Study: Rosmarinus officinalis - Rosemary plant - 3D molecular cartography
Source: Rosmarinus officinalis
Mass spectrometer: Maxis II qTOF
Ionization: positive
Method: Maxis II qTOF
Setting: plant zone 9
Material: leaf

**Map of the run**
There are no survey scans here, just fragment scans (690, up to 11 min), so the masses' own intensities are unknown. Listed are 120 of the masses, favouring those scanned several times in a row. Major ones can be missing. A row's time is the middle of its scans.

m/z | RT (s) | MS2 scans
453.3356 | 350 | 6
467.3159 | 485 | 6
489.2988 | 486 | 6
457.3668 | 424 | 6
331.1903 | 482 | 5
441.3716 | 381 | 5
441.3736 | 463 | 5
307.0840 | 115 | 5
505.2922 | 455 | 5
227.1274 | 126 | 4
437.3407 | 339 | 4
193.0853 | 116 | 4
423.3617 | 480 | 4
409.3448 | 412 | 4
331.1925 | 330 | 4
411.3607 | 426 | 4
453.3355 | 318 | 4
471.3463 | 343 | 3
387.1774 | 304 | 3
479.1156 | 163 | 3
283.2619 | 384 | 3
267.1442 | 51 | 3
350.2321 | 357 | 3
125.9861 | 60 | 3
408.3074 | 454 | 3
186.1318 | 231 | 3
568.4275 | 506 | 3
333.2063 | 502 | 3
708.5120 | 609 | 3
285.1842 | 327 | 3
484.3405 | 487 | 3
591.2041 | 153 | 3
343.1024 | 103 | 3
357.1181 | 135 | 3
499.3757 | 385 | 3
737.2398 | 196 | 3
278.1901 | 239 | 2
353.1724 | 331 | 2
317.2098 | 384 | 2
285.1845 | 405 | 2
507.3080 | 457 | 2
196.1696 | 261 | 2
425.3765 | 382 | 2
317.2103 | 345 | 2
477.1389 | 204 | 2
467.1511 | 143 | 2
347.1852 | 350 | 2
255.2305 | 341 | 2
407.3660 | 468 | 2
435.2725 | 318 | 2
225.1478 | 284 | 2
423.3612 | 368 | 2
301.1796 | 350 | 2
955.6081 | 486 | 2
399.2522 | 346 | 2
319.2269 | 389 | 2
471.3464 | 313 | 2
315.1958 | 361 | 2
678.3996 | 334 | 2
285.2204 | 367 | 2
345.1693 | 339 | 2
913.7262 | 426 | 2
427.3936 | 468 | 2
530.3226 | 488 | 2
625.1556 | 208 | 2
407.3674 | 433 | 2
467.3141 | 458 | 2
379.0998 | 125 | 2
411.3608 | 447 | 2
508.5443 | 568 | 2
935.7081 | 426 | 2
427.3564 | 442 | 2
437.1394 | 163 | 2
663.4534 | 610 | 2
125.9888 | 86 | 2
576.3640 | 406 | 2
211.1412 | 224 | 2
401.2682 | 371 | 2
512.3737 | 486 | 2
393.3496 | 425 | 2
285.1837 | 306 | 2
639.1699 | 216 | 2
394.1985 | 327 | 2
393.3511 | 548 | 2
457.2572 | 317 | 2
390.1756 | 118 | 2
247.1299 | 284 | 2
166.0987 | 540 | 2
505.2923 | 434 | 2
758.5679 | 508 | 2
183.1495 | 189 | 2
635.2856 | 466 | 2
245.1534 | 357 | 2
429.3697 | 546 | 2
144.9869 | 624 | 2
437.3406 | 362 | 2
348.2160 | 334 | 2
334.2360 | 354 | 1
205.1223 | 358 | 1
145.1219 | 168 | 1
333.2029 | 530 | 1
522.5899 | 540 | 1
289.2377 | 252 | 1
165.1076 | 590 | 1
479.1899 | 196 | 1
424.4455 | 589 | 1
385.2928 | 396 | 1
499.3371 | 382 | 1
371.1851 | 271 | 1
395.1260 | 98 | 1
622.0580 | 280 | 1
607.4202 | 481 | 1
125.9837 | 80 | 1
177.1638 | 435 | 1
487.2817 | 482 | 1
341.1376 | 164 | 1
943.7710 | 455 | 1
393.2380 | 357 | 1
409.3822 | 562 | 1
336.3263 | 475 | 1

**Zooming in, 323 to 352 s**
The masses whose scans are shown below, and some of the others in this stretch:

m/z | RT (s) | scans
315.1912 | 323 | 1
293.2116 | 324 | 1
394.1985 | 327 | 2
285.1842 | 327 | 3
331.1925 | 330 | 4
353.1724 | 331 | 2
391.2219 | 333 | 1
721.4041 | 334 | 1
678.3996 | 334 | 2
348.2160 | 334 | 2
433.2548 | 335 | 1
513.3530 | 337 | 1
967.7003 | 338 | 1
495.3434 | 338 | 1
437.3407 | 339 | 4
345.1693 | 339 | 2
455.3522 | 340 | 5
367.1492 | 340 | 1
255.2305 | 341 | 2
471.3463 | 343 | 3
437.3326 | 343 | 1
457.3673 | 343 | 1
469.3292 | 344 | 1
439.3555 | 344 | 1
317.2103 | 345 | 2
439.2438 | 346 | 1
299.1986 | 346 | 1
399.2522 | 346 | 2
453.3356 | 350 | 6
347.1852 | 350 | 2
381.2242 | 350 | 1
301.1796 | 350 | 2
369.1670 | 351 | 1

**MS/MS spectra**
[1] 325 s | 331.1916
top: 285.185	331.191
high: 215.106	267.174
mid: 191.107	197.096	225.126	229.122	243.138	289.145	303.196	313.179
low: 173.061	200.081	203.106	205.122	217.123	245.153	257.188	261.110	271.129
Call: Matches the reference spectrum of carnosol. Formula C20H26O4, ion [M+H]+, structure CC(C)c1cc2c(c(O)c1O)C13CCCC(C)(C)C1CC2OC3=O. Compound class: Lipids and lipid-like molecules > Prenol lipids.
Assigned peaks: m/z 331.191 C20H27O4+ precursor; m/z 313.179 C20H25O3+; m/z 303.196 C19H27O3+; m/z 285.185 C19H25O2+; m/z 267.174 C19H23O+; m/z 261.110 C15H17O4+; m/z 257.188 C18H25O+; m/z 245.153 C16H21O2+; m/z 243.138 C16H19O2+; m/z 229.122 C15H17O2+; m/z 225.126 C16H17O+; m/z 217.123 C14H17O2+; m/z 215.106 C14H15O2+; m/z 205.122 C13H17O2+; m/z 203.106 C13H15O2+; m/z 197.096 C14H13O+

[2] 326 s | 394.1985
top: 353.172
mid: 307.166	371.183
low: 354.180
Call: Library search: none. Candidate ion formulas, none certain: C17H33NO7P+ 0.11.

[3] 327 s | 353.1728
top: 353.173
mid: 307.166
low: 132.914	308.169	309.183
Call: Ion C20H26NaO4+, likely [M+Na]+ of C20H26O4; structure open. (p = 0.79).
Assigned peaks: m/z 353.173 C20H26NaO4+ precursor; m/z 309.183 C19H26NaO2+; m/z 307.166 C19H24NaO2+

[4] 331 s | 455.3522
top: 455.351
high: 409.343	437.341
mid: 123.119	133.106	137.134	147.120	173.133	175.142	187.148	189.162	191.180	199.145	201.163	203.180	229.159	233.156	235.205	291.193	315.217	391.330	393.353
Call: Ion formula C30H47O3+; adduct and structure open.

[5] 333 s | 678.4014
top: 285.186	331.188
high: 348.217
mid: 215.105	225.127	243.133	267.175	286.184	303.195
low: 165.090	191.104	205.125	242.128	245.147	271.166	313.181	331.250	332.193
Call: Comes out with scan 3, and the two masses fit one molecule, C20H26O4, as [M+Na]+ there and [2M+NH4]+ here. [2M+NH4]+ of C20H26O4; a weak lead is Carnosol, CC(C)c1cc2c(c(O)c1O)C13CCCC(C)(C)C1CC2OC3=O or something close to it. (p = 0.54). Class: Prenol lipids. Another ion of the same compound would help confirm this.
Assigned peaks: m/z 348.217 C20H30NO4+; m/z 331.188 C20H27O4+; m/z 313.181 C20H25O3+; m/z 303.195 C19H27O3+; m/z 285.186 C19H25O2+; m/z 225.127 C16H17O+

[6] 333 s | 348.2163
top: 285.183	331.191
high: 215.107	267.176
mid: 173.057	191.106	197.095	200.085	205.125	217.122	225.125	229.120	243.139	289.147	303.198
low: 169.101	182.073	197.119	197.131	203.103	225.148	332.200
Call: Appears at about the same time as scan 5, and the two masses fit one molecule, C20H26O4, as [2M+NH4]+ there and [M+NH4]+ here. Likely Carnosol, CC(C)c1cc2c(c(O)c1O)C13CCCC(C)(C)C1CC2OC3=O or a close isomer (C20H26O4, [M+NH4]+). (p = 0.80).
Possible structures for C20H26O4 [M+NH4]+ (probability): Carnosol, CC(C)c1cc2c(c(O)c1O)C13CCCC(C)(C)C1CC2OC3=O 0.49; CC(C)c1cc(O)c2c(c1O)C1CC3C(C)(C)CCCC23C(=O)O1 0.12; CC(C)c1c(O)cc2c(c1O)C1CC3C(C)(C)CCCC23C(=O)O1 0.05; not listed 0.34
Assigned peaks: m/z 331.191 C20H27O4+; m/z 285.183 C19H25O2+; m/z 225.148 C13H21O3+; m/z 217.122 C14H17O2+; m/z 215.107 C14H15O2+; m/z 197.131 C15H17+; m/z 191.106 C12H15O2+

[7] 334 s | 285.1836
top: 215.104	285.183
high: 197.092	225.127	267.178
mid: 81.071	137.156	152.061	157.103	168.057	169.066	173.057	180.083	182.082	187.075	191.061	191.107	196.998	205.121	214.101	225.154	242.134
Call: Ion formula C19H25O2+; adduct and structure open. A better scan would help confirm this.

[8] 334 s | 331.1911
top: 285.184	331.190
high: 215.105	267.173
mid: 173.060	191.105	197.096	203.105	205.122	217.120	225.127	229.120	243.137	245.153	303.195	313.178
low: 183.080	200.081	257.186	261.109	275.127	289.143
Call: [M+H]+ of carnosol (C20H26O4); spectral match. CC(C)c1cc2c(c(O)c1O)C13CCCC(C)(C)C1CC2OC3=O Isomers are not excluded. Class: Prenol lipids.
Assigned peaks: m/z 331.190 C20H27O4+ precursor; m/z 313.178 C20H25O3+; m/z 303.195 C19H27O3+; m/z 289.143 C17H21O4+; m/z 285.184 C19H25O2+; m/z 275.127 C16H19O4+; m/z 267.173 C19H23O+; m/z 245.153 C16H21O2+; m/z 243.137 C16H19O2+; m/z 225.127 C16H17O+; m/z 215.105 C14H15O2+; m/z 205.122 C13H17O2+; m/z 203.105 C13H15O2+; m/z 197.096 C14H13O+; m/z 191.105 C12H15O2+; m/z 183.080 C13H11O+; m/z 173.060 C11H9O2+

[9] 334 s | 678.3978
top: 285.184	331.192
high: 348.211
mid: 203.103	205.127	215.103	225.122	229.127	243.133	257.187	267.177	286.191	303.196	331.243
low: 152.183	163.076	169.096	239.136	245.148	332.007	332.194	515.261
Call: Appears at about the same time as scan 6, and the two masses fit one molecule, C20H26O4, as [M+NH4]+ there and [2M+NH4]+ here. [2M+NH4]+ of C20H26O4; a weak lead is Carnosol, CC(C)c1cc2c(c(O)c1O)C13CCCC(C)(C)C1CC2OC3=O or something close to it. (p = 0.53). Class: Prenol lipids. Another ion of the same compound would help confirm this.
Assigned peaks: m/z 331.243 C25H31+; m/z 331.192 C23H25NO+•; m/z 303.196 C19H27O3+; m/z 285.184 C19H25O2+

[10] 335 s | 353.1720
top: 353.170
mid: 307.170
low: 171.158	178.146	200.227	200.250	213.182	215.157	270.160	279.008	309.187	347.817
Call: Appears at about the same time as scan 6, and the two masses fit one molecule, C20H26O4, as [M+NH4]+ there and [M+Na]+ here. That would make the ion C20H26NaO4+.

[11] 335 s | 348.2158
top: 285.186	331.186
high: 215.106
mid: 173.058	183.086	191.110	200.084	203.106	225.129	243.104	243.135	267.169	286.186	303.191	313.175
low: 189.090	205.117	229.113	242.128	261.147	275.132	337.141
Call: Elutes with scan 5, and the two masses fit one molecule, C20H26O4, as [2M+NH4]+ there and [M+NH4]+ here. The ion is then C20H30NO4+.
Assigned peaks: m/z 285.186 C19H25O2+; m/z 215.106 C14H15O2+; m/z 203.106 C13H15O2+

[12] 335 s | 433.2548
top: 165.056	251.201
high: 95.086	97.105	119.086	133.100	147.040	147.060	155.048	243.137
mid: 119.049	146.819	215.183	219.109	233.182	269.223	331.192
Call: Ion formula probably C23H38NaO6+. A better scan would help confirm this.

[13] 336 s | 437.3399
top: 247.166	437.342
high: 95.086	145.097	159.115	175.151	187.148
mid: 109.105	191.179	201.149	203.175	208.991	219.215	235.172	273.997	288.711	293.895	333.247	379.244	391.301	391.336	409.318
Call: Ion formula C30H45O2+; adduct and structure open. Much of the strong signal is not assigned to this ion.

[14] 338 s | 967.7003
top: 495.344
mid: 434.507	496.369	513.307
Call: Ion formula probably C60H96NaO8+. (p = 0.88)

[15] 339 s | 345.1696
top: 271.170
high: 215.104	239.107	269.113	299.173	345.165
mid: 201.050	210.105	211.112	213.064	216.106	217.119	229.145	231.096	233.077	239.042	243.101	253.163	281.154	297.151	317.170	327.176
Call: Ion formula C20H25O5+; adduct and structure open.

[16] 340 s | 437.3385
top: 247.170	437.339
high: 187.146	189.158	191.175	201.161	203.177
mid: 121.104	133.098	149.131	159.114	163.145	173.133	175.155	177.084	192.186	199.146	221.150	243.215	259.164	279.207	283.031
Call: Ion formula C30H45O2+; adduct and structure open. A better scan would help confirm this. Much of the strong signal is not assigned to this ion.

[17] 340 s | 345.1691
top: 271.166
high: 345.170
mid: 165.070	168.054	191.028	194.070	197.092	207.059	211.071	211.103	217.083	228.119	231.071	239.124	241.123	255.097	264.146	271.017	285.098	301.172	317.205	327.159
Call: Ion formula C20H25O5+; adduct and structure open. Much of the strong signal is not assigned to this ion.

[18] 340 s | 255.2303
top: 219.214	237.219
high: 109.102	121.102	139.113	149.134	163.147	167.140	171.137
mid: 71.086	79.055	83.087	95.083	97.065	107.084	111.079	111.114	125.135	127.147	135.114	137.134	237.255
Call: Ion formula C16H31O2+; adduct and structure open. A better scan would help confirm this.

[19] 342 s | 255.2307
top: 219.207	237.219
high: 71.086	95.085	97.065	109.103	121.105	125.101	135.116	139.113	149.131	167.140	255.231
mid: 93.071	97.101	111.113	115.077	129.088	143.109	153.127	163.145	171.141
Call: Ion formula C16H31O2+; adduct and structure open.

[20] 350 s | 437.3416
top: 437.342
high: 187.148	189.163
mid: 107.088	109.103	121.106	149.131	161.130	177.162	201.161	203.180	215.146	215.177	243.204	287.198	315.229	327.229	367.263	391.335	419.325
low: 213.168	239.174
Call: Ion formula C30H45O2+; adduct and structure open.

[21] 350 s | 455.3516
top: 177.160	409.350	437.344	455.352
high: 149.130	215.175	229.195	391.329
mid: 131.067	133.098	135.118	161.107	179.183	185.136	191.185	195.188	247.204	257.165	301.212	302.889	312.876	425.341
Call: Ion formula C30H47O3+; adduct and structure open.

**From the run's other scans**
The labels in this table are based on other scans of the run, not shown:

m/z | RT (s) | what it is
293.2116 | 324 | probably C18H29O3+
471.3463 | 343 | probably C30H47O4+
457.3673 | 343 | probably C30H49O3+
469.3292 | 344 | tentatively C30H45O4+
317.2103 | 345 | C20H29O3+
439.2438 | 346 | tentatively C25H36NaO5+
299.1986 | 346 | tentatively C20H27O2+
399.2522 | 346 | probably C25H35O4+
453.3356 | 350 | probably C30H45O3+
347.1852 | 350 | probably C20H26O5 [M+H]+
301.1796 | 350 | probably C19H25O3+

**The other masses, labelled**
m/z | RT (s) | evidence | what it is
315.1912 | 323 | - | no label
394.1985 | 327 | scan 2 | no label
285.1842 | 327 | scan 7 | probably C19H25O2+
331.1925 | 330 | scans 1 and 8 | putatively carnosol, C20H26O4 [M+H]+
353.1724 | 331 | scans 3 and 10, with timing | probably [M+Na]+ of the molecule that gives 348.2160 (likely Carnosol or an isomer)
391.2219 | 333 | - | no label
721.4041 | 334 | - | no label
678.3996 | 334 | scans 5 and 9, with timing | probably [2M+NH4]+ of the molecule that gives 348.2160 (likely Carnosol or an isomer)
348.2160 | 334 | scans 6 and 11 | likely Carnosol or an isomer, C20H26O4 [M+NH4]+
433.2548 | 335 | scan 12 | tentatively C23H38NaO6+
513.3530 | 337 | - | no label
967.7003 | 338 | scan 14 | tentatively C60H96NaO8+
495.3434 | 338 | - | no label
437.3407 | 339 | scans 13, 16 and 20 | probably C30H45O2+ (the spectrum may be mixed)
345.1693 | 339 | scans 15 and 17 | probably C20H25O5+
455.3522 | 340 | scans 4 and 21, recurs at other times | probably C30H47O3+ (perhaps background, or a peak's tail)
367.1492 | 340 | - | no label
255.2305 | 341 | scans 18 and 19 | probably C16H31O2+
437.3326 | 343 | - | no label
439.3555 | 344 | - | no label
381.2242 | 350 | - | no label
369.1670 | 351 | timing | probably [M+Na]+ of the molecule that gives 347.1852 (C20H26O5)

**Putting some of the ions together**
- At 334 s, 3 masses probably come from one molecule, likely Carnosol or an isomer (C20H26O4): 348.2160 [M+NH4]+, 353.1724 [M+Na]+ and 678.3996 [2M+NH4]+.
- At 350 s, 2 masses probably come from one molecule, C20H26O5: 347.1852 [M+H]+ and 369.1670 [M+Na]+.